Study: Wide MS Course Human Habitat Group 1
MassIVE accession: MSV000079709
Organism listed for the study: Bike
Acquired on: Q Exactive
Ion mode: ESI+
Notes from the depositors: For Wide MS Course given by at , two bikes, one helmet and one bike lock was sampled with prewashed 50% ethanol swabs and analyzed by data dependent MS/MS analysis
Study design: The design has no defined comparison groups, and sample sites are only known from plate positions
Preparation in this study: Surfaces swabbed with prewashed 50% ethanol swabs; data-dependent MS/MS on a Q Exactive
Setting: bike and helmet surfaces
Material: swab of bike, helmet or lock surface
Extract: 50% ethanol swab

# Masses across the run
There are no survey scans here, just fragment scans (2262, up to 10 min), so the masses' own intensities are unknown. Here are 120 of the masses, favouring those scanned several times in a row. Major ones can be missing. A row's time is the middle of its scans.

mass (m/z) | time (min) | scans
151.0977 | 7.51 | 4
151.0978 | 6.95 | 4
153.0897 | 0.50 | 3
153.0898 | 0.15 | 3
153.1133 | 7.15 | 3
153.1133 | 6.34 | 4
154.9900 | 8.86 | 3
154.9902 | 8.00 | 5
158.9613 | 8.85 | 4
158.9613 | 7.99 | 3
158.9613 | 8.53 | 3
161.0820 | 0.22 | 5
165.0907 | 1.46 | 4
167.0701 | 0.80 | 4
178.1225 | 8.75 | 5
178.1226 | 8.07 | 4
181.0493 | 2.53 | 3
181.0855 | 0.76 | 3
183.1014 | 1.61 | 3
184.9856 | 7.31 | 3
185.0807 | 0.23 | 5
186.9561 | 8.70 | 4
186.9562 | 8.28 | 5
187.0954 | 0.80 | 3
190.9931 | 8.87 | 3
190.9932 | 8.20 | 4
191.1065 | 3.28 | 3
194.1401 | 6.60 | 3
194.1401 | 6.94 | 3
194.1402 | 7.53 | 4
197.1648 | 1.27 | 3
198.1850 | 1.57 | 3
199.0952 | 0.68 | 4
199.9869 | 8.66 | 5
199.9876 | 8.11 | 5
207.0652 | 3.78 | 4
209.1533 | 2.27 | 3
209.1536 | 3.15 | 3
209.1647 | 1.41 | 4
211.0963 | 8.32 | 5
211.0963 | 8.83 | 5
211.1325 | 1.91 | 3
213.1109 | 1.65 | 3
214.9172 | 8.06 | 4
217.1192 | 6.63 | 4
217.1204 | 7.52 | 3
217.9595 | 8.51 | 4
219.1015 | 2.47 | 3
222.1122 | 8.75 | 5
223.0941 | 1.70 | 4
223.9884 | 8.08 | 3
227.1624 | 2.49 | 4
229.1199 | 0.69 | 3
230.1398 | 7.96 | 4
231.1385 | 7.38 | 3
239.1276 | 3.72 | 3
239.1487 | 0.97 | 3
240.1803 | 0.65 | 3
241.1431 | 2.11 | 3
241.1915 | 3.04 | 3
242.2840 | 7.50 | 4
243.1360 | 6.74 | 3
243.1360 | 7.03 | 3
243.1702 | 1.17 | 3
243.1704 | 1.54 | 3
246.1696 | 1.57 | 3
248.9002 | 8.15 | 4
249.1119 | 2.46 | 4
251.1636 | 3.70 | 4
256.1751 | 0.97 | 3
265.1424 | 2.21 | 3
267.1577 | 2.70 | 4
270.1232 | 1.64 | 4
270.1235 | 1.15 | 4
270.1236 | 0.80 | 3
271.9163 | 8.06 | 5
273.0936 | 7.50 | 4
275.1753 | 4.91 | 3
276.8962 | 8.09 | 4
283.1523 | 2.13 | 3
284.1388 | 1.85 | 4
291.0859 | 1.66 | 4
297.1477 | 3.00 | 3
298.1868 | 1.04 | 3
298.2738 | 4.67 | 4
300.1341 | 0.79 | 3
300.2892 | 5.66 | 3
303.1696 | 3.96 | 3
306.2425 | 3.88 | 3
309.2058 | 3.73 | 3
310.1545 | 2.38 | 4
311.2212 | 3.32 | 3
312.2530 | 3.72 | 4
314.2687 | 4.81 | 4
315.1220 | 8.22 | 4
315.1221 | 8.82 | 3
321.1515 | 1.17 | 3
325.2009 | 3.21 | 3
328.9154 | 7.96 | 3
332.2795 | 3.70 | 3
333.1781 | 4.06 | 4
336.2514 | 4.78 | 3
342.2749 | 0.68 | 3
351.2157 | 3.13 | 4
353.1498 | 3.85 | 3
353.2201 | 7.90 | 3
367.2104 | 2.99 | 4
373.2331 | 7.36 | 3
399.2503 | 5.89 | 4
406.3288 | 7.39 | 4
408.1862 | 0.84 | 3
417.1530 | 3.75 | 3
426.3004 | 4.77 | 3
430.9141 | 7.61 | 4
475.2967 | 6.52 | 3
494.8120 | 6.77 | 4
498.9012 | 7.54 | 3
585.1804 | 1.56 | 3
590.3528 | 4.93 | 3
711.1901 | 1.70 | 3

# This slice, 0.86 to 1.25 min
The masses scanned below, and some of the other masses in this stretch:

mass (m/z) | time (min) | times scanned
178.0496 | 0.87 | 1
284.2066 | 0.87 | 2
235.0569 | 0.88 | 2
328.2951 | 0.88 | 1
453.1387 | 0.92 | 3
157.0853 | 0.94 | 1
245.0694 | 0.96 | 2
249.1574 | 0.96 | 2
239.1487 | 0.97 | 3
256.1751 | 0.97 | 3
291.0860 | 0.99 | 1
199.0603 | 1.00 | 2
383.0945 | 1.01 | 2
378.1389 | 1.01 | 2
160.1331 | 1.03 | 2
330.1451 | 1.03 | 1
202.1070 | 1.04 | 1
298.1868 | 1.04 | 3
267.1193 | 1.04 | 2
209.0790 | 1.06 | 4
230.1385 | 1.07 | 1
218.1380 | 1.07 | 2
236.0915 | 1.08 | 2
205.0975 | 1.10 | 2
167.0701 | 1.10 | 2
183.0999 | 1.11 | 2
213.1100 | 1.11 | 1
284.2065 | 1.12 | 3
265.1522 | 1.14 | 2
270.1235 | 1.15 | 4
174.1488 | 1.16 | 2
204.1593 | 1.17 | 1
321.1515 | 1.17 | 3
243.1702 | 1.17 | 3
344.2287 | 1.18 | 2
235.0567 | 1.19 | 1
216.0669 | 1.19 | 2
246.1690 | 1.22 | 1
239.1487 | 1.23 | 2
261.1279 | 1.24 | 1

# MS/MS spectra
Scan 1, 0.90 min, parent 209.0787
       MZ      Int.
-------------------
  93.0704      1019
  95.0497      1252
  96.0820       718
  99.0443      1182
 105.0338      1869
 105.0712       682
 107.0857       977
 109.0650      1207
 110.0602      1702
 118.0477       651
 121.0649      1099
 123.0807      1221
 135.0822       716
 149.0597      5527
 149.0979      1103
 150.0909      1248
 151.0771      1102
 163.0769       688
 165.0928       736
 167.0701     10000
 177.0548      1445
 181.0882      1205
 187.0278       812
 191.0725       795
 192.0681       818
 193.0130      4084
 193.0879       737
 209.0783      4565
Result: Ion C9H14NaO4+, likely [M+Na]+ of C9H14O4; structure open. Another ion of the same compound would help confirm this. Confidence 0.91.
Peak assignments: 209.0783: C9H14NaO4+ precursor; 167.0701: C9H11O3+; 149.0597: C9H9O2+; 123.0807: C8H11O+ loss of CH3NaO3; 121.0649: C8H9O+; 109.0650: C7H9O+ loss of C2H5NaO3; 107.0857: C8H11+ loss of CH3NaO4; 105.0338: C7H5O+; 99.0443: C5H7O2+ loss of C4H7NaO2; 95.0497: C6H7O+ loss of C3H7NaO3; 93.0704: C7H9+ loss of C2H5NaO4

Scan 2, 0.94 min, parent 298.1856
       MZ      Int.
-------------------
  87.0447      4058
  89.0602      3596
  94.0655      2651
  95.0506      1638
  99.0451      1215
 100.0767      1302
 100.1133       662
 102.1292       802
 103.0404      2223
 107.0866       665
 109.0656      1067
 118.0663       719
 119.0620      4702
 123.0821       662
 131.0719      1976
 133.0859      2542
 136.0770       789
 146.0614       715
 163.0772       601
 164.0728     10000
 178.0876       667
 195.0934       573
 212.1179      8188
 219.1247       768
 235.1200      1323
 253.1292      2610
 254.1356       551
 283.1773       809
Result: Ion formula probably C12H28NO7+. A better scan would help confirm this.

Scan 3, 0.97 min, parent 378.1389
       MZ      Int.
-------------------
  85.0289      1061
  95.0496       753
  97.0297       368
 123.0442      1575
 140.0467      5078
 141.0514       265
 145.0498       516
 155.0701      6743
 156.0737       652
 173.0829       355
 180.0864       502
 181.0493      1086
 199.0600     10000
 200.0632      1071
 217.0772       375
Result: [M+NH4]+ of C15H20O10: Glucosyringic acid, COc1cc(C(=O)O)cc(OC)c1OC1OC(CO)C(O)C(O)C1O, or an isomer much like it. Confidence 0.94. Likely class: Tannins.
Peak assignments: 199.0600: C9H11O5+ loss of C6H13NO5; 181.0493: C9H9O4+ loss of C6H15NO6; 180.0864: C6H14NO5+ loss of C9H10O5; 155.0701: C8H11O3+; 145.0498: C6H9O4+; 140.0467: C7H8O3+•; 123.0442: C7H7O2+; 95.0496: C6H7O+; 85.0289: C4H5O2+
Structure candidates for C15H20O10 [M+NH4]+, most likely first: Glucosyringic acid, COc1cc(C(=O)O)cc(OC)c1OC1OC(CO)C(O)C(O)C1O (0.40); Benzoic acid + 1O, 2MeO, O-Hex, COc1cc(C(=O)OC2OC(CO)C(O)C(O)C2O)cc(OC)c1O (0.12); not listed (0.48)

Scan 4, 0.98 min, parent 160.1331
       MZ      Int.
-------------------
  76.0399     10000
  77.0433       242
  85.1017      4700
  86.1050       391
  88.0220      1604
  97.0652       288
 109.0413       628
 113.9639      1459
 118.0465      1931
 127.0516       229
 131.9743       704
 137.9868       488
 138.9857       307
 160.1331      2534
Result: Ion formula C8H18NO2+; adduct and structure open. Confidence 1.00. Likely class: Carboxylic acids and derivatives.
Peak assignments: 160.1331: C8H18NO2+ precursor; 85.1017: C6H13+ loss of C2H5NO2; 76.0399: C2H6NO2+ loss of C6H12

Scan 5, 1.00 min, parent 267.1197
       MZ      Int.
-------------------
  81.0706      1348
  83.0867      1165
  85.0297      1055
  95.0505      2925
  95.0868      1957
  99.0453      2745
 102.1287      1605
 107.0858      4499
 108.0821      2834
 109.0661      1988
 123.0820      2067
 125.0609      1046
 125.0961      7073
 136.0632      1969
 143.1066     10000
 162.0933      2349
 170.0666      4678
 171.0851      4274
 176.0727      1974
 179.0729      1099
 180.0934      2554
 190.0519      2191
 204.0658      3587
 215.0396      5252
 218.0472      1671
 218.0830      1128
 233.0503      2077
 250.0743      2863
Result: Low-mass fragments fit 143.1066 C8H15O2+, 125.0961 C8H13O+, 107.0858 C8H11+. No formula scored well. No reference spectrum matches.

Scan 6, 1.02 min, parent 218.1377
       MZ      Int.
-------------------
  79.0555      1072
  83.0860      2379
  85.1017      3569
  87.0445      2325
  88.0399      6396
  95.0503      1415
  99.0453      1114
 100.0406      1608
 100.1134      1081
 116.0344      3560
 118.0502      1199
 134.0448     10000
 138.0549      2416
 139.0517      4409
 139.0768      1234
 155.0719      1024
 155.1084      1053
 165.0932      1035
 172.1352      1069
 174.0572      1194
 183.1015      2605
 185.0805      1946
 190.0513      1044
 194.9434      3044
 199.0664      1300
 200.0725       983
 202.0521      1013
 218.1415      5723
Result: Losses from the precursor: H2O + NH3 to 183.1015. Low-mass fragments fit 118.0502 C4H8NO3+, 116.0344 C4H6NO3+, 88.0399 C3H6NO2+, 87.0445 C4H7O2+, 85.1017 C6H13+, 83.0860 C6H11+. No formula scored well. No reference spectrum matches.

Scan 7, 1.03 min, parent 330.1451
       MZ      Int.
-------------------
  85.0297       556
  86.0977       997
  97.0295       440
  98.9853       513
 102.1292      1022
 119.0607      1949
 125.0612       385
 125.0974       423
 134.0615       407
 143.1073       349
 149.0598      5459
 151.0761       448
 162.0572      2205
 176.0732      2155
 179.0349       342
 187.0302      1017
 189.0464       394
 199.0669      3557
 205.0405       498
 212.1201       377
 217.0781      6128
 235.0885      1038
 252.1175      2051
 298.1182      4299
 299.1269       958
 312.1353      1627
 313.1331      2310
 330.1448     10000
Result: Losses from the precursor: H2O to 312.1353, CH4O to 298.1182. Low-mass fragments fit 143.1073 C8H15O2+, 119.0607 C7H7N2+. No formula scored well. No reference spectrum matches.

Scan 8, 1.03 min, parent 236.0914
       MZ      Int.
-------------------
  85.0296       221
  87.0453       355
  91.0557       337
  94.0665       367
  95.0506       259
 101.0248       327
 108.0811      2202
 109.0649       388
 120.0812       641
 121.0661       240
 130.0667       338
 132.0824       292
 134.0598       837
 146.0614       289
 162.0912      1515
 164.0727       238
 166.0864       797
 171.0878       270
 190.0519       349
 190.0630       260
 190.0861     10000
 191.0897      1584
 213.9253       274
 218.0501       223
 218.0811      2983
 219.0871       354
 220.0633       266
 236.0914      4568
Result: Ion C12H14NO4+, likely [M+H]+ of C12H13NO4; structure open. Confidence 0.90. Likely class: Carboxylic acids and derivatives.
Peak assignments: 236.0914: C12H14NO4+ precursor; 218.0811: C12H12NO3+ loss of H2O; 190.0861: C11H12NO2+ loss of CH2O2; 166.0864: C9H12NO2+ loss of C3H2O2; 162.0912: C10H12NO+ loss of C2H2O3; 134.0598: C8H8NO+ loss of C4H6O3; 120.0812: C8H10N+ loss of C4H4O4; 108.0811: C7H10N+ loss of C5H4O4

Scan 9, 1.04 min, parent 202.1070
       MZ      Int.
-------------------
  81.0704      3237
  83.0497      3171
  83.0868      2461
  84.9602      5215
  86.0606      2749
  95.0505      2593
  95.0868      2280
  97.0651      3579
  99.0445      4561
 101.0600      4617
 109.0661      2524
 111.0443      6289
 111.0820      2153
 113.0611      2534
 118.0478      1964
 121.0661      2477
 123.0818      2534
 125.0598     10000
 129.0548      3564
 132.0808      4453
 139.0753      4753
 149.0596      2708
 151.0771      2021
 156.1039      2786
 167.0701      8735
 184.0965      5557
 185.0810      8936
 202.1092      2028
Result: Ion formula C9H16NO4+; adduct and structure open. Confidence 0.99.
Peak assignments: 202.1092: C9H16NO4+ precursor; 185.0810: C9H13O4+ loss of NH3; 184.0965: C9H14NO3+ loss of H2O; 167.0701: C9H11O3+ loss of H2O + NH3; 149.0596: C9H9O2+ loss of 2 H2O + NH3; 139.0753: C8H11O2+ loss of CH5NO2; 129.0548: C6H9O3+ loss of C3H7NO; 125.0598: C7H9O2+ loss of C2H7NO2; 111.0443: C6H7O2+ loss of C3H9NO2; 101.0600: C5H9O2+ loss of C4H7NO2; 99.0445: C5H7O2+ loss of C4H9NO2; 97.0651: C6H9O+ loss of C3H7NO3; 83.0497: C5H7O+ loss of C4H9NO3; 81.0704: C6H9+ loss of C3H7NO4

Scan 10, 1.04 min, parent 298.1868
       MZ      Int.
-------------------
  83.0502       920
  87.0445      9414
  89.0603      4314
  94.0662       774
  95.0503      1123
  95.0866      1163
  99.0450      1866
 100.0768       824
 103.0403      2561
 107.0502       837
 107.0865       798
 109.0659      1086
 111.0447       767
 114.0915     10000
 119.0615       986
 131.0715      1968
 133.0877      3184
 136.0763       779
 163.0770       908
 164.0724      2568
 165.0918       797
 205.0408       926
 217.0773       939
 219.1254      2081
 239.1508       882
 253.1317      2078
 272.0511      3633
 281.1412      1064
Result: Ion formula probably C12H28NO7+. A better scan would help confirm this. Confidence 0.67.
Peak assignments: 165.0918: C10H13O2+; 111.0447: C6H7O2+; 99.0450: C5H7O2+; 89.0603: C4H9O2+; 87.0445: C4H7O2+

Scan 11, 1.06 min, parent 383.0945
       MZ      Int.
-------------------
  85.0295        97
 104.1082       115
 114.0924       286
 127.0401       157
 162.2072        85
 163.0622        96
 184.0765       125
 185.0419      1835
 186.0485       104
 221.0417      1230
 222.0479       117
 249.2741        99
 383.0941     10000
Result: Elutes with scan 3, and together they fit one molecule, C15H20O10, as [M+NH4]+ there and [M+Na]+ here. Going by this scan only: Likely Benzoic acid + 1O, 2MeO, O-Hex, COc1cc(C(=O)OC2OC(CO)C(O)C(O)C2O)cc(OC)c1O or a close isomer (C15H20O10, [M+Na]+). Confidence 0.82. Likely class: Tannins.
Peak assignments: 383.0941: C15H20NaO10+ precursor; 221.0417: C9H10NaO5+ loss of C6H10O5; 185.0419: C6H10NaO5+ loss of C9H10O5
Structure candidates for C15H20O10 [M+Na]+, most likely first: Benzoic acid + 1O, 2MeO, O-Hex, COc1cc(C(=O)OC2OC(CO)C(O)C(O)C2O)cc(OC)c1O (0.13); Glucosyringic acid, COc1cc(C(=O)O)cc(OC)c1OC1OC(CO)C(O)C(O)C1O (0.04); not listed (0.83)

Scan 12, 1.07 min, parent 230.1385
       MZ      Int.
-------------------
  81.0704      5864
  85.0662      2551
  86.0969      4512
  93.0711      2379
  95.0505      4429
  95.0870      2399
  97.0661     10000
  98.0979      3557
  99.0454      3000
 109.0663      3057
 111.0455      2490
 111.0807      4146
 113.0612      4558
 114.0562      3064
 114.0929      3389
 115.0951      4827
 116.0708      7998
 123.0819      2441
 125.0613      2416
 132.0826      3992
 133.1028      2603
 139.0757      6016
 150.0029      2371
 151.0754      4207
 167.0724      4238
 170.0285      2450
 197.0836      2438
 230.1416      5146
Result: Losses from the precursor: C3H9NO2 to 139.0757. Low-mass fragments fit 139.0757 C8H11O2+, 116.0708 C5H10NO2+, 111.0807 C7H11O+, 86.0969 C5H12N+, 81.0704 C6H9+. No formula scored well. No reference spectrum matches.

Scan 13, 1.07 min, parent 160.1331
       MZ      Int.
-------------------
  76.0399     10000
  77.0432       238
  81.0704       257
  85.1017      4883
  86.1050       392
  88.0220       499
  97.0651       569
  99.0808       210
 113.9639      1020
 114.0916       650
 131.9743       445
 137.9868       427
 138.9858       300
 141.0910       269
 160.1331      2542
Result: Ion formula C8H18NO2+; adduct and structure open. Confidence 1.00. Likely class: Carboxylic acids and derivatives.
Peak assignments: 160.1331: C8H18NO2+ precursor; 114.0916: C6H12NO+ loss of C2H6O; 97.0651: C6H9O+; 85.1017: C6H13+ loss of C2H5NO2; 76.0399: C2H6NO2+ loss of C6H12

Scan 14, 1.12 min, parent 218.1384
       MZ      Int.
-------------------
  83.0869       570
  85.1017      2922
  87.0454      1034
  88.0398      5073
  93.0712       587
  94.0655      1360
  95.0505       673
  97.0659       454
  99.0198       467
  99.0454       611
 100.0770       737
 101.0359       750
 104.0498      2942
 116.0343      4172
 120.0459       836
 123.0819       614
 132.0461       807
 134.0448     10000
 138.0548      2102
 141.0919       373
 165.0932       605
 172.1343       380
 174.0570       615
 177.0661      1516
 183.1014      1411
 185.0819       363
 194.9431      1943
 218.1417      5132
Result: Losses from the precursor: H2O + NH3 to 183.1014. Low-mass fragments fit 116.0343 C4H6NO3+, 88.0398 C3H6NO2+, 85.1017 C6H13+. No formula scored well. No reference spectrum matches.

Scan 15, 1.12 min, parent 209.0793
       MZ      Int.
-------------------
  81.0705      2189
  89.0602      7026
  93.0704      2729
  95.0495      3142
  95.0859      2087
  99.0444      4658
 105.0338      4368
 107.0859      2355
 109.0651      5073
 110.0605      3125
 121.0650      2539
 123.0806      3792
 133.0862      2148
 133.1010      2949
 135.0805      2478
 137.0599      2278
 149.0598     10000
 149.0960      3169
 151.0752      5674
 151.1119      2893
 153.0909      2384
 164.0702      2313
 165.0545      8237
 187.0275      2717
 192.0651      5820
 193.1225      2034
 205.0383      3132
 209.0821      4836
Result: Low-mass fragments fit 149.0960 C10H13O+, 135.0805 C9H11O+, 133.1010 C10H13+, 133.0862 C6H13O3+, 123.0806 C8H11O+, 121.0650 C8H9O+, 109.0651 C7H9O+, 107.0859 C8H11+, 99.0444 C5H7O2+, 95.0859 C7H11+, 95.0495 C6H7O+, 93.0704 C7H9+, 89.0602 C4H9O2+, 81.0705 C6H9+. No formula scored well. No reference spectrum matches.

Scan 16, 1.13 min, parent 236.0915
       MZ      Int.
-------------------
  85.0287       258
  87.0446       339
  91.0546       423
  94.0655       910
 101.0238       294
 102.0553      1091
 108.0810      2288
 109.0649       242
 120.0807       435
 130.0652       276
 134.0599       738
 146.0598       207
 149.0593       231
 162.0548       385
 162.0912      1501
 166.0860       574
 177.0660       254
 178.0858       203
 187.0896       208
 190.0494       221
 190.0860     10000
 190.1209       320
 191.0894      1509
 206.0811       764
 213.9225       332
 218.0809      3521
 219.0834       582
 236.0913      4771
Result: Ion formula probably C12H14NO4+. This spectrum alone may not be enough to confirm it. Confidence 0.62.
Peak assignments: 236.0913: C12H14NO4+ precursor; 218.0809: C12H12NO3+ loss of H2O; 206.0811: C11H12NO3+ loss of CH2O; 190.0860: C11H12NO2+ loss of CH2O2; 166.0860: C9H12NO2+ loss of C3H2O2; 162.0912: C10H12NO+ loss of C2H2O3; 134.0599: C8H8NO+ loss of C4H6O3; 120.0807: C8H10N+ loss of C4H4O4; 108.0810: C7H10N+ loss of C5H4O4; 102.0553: C4H8NO2+ loss of C8H6O2; 94.0655: C6H8N+ loss of C6H6O4; 91.0546: C7H7+ loss of C5H7NO4
Structure candidates for C12H13NO4 [M+H]+, most likely first: 2-(2-oxopropanoylamino)-3-phenylpropanoic acid, CC(=O)C(=O)NC(Cc1ccccc1)C(=O)O (0.16); 2-[[(2S)-oxirane-2-carbonyl]amino]-3-phenylpropanoic acid, O=C(O)C(Cc1ccccc1)NC(=O)C1CO1 (0.05); not listed (0.79)

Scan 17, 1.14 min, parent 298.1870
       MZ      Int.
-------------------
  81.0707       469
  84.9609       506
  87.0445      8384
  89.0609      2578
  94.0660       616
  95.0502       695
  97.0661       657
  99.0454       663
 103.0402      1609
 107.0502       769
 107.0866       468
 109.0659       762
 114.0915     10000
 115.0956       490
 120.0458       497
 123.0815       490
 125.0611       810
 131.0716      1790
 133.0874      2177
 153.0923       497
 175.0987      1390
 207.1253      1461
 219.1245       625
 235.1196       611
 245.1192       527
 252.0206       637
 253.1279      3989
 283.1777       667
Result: Ion formula probably C12H28NO7+. A better scan would help confirm this. Confidence 0.77.
Peak assignments: 253.1279: C10H21O7+ loss of C2H7N; 207.1253: C12H17NO2+•; 87.0445: C4H7O2+; 81.0707: C6H9+

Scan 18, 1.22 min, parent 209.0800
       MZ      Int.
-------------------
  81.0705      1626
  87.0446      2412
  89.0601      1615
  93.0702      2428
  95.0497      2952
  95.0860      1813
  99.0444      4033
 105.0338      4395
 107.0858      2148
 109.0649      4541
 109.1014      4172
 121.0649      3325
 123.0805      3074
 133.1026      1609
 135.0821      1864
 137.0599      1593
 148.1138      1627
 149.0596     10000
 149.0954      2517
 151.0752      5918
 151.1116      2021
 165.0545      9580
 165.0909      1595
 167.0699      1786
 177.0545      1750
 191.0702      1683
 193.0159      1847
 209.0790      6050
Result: Losses from the precursor: CH4O to 177.0545, C2H2O to 167.0699, C2H4O2 to 149.0596, C3H2O3 to 123.0805. Candidate ion formulas, none certain: C11H13O4+, score 0.88. If C11H13O4+: fragment formulas: 191.0702 C11H11O3+, 177.0545 C10H9O3+, 167.0699 C9H11O3+, 165.0909 C10H13O2+, 165.0545 C9H9O3+, 151.0752 C9H11O2+, 149.0596 C9H9O2+, 137.0599 C8H9O2+, 123.0805 C8H11O+, 121.0649 C8H9O+, 109.1014 C8H13+, 109.0649 C7H9O+, 107.0858 C8H11+, 105.0338 C7H5O+, 99.0444 C5H7O2+, 95.0860 C7H11+, 95.0497 C6H7O+, 93.0702 C7H9+, 89.0601 C4H9O2+, 87.0446 C4H7O2+, 81.0705 C6H9+. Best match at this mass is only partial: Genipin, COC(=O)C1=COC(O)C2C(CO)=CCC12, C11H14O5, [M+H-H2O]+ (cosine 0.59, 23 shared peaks).

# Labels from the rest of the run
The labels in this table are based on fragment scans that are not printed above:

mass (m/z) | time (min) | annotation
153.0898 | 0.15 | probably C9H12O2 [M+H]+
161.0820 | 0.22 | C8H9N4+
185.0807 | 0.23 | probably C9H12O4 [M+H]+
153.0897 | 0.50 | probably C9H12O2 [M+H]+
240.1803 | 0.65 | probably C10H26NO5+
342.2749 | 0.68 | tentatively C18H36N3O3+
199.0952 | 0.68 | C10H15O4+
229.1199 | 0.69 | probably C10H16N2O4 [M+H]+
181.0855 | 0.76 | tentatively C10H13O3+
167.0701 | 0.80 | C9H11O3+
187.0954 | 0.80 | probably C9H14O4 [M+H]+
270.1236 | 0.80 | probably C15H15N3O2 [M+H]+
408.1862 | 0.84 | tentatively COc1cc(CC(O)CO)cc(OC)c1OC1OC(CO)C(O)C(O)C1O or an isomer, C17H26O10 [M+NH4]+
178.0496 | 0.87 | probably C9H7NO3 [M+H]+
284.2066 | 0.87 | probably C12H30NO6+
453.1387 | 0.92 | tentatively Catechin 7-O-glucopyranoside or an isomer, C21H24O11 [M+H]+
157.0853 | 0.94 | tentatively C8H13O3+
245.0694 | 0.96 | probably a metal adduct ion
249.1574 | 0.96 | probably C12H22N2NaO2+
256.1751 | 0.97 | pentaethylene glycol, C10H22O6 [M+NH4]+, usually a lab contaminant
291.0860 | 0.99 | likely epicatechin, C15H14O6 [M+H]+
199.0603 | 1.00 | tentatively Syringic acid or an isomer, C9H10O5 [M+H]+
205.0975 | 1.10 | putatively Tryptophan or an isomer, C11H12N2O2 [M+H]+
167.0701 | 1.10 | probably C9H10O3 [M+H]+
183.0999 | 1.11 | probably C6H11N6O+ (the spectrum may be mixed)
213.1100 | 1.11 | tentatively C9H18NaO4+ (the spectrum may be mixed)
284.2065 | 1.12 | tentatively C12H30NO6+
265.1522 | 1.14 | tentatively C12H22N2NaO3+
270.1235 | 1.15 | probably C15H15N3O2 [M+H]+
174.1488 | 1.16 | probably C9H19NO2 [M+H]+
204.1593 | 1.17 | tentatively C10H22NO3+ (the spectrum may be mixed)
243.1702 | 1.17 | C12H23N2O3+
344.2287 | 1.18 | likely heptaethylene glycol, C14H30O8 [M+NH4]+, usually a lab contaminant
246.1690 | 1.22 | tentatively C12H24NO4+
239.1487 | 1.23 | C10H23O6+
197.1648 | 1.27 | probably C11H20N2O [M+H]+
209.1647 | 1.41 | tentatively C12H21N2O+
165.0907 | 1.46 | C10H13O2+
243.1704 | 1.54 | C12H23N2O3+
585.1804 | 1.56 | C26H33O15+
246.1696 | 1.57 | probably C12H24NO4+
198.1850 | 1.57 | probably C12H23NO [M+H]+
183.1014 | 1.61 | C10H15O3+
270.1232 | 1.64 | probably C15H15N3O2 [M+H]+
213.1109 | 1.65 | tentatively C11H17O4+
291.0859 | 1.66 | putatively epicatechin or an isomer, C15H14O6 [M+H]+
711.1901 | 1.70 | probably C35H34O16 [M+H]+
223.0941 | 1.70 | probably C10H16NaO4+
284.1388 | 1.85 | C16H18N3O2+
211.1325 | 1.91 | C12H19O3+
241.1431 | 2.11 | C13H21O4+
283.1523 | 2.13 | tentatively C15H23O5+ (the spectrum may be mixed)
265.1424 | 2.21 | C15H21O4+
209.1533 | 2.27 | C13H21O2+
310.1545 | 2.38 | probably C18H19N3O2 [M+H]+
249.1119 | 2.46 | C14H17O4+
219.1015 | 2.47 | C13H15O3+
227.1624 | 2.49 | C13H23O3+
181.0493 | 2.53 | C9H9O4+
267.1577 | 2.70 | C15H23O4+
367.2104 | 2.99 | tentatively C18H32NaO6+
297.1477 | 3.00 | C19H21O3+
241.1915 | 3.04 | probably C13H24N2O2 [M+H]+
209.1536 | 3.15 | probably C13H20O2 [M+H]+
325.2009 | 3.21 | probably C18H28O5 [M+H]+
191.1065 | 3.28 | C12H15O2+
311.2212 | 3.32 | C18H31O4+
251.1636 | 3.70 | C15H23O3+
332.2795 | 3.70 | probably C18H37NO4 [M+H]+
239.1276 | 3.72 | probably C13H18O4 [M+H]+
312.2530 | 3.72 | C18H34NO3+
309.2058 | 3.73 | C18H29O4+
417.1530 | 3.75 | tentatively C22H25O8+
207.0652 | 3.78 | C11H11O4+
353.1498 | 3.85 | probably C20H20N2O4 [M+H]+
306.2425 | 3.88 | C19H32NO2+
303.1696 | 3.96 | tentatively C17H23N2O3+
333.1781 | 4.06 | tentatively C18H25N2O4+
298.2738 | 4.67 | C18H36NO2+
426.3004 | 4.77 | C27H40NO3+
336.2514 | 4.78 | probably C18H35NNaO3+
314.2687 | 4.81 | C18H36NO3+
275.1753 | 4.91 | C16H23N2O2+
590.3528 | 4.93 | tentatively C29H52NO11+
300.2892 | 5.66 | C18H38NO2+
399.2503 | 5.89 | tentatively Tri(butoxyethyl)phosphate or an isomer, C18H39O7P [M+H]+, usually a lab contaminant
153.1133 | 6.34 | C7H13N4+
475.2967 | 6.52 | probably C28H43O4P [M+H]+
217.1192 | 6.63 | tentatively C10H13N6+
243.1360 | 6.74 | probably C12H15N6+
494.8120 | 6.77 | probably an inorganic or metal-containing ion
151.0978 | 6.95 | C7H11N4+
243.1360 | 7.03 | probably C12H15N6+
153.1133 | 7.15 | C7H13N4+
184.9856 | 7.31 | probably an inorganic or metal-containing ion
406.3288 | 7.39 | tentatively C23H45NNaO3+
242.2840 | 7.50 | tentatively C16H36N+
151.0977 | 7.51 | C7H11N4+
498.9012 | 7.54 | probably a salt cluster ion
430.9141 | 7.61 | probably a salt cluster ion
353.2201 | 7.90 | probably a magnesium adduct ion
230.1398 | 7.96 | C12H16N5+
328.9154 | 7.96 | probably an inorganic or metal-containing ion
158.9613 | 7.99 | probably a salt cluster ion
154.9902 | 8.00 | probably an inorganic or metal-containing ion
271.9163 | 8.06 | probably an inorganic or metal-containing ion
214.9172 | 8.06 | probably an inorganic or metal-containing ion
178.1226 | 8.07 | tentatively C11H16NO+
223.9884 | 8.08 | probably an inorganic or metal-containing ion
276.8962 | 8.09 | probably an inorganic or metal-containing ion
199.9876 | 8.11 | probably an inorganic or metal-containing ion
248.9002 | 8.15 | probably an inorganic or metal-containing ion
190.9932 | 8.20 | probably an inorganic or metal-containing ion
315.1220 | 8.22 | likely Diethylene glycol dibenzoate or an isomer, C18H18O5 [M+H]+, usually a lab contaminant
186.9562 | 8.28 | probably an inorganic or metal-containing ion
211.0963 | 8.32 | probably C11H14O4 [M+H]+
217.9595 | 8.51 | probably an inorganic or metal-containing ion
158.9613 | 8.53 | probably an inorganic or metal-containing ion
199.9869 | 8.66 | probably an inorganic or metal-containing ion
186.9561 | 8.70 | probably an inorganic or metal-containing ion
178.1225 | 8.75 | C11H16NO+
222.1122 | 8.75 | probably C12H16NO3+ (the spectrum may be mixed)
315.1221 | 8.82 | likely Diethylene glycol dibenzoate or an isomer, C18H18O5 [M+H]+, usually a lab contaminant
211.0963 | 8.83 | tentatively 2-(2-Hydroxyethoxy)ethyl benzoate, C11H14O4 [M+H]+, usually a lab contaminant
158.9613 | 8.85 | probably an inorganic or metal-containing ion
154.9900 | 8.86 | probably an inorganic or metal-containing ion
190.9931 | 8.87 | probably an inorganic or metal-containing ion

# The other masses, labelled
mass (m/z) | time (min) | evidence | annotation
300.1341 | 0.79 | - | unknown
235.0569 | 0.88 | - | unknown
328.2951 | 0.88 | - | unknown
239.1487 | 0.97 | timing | probably [M+H]+ of the molecule that gives 256.1751 (pentaethylene glycol), usually a lab contaminant
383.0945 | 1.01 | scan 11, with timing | likely Benzoic acid + 1O, 2MeO, O-Hex or an isomer, C15H20O10 [M+Na]+, though it may just be [M+Na]+ of the molecule that gives 378.1389 (Glucosyringic acid or an isomer)
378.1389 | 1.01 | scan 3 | Glucosyringic acid or an isomer, C15H20O10 [M+NH4]+
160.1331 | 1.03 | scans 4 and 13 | C8H18NO2+
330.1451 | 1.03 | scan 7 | unknown
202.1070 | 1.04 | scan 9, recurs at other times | C9H16NO4+ (perhaps background, or a peak's tail)
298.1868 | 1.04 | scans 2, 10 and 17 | tentatively C12H28NO7+
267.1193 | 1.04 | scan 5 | unknown
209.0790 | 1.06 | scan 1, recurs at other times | probably C9H14O4 [M+Na]+ (perhaps background, or a peak's tail)
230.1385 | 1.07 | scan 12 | unknown
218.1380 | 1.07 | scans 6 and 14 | unknown
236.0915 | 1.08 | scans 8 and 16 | probably C12H13NO4 [M+H]+
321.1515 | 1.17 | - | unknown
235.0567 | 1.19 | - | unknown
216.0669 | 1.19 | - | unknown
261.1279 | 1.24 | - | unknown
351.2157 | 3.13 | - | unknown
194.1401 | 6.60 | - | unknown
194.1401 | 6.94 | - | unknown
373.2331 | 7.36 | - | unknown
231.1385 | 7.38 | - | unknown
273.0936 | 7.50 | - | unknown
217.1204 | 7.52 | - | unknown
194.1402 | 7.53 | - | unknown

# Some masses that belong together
- At 0.97 min, 2 masses probably come from one molecule, pentaethylene glycol (C10H22O6), usually a lab contaminant: 256.1751 [M+NH4]+ and 239.1487 [M+H]+.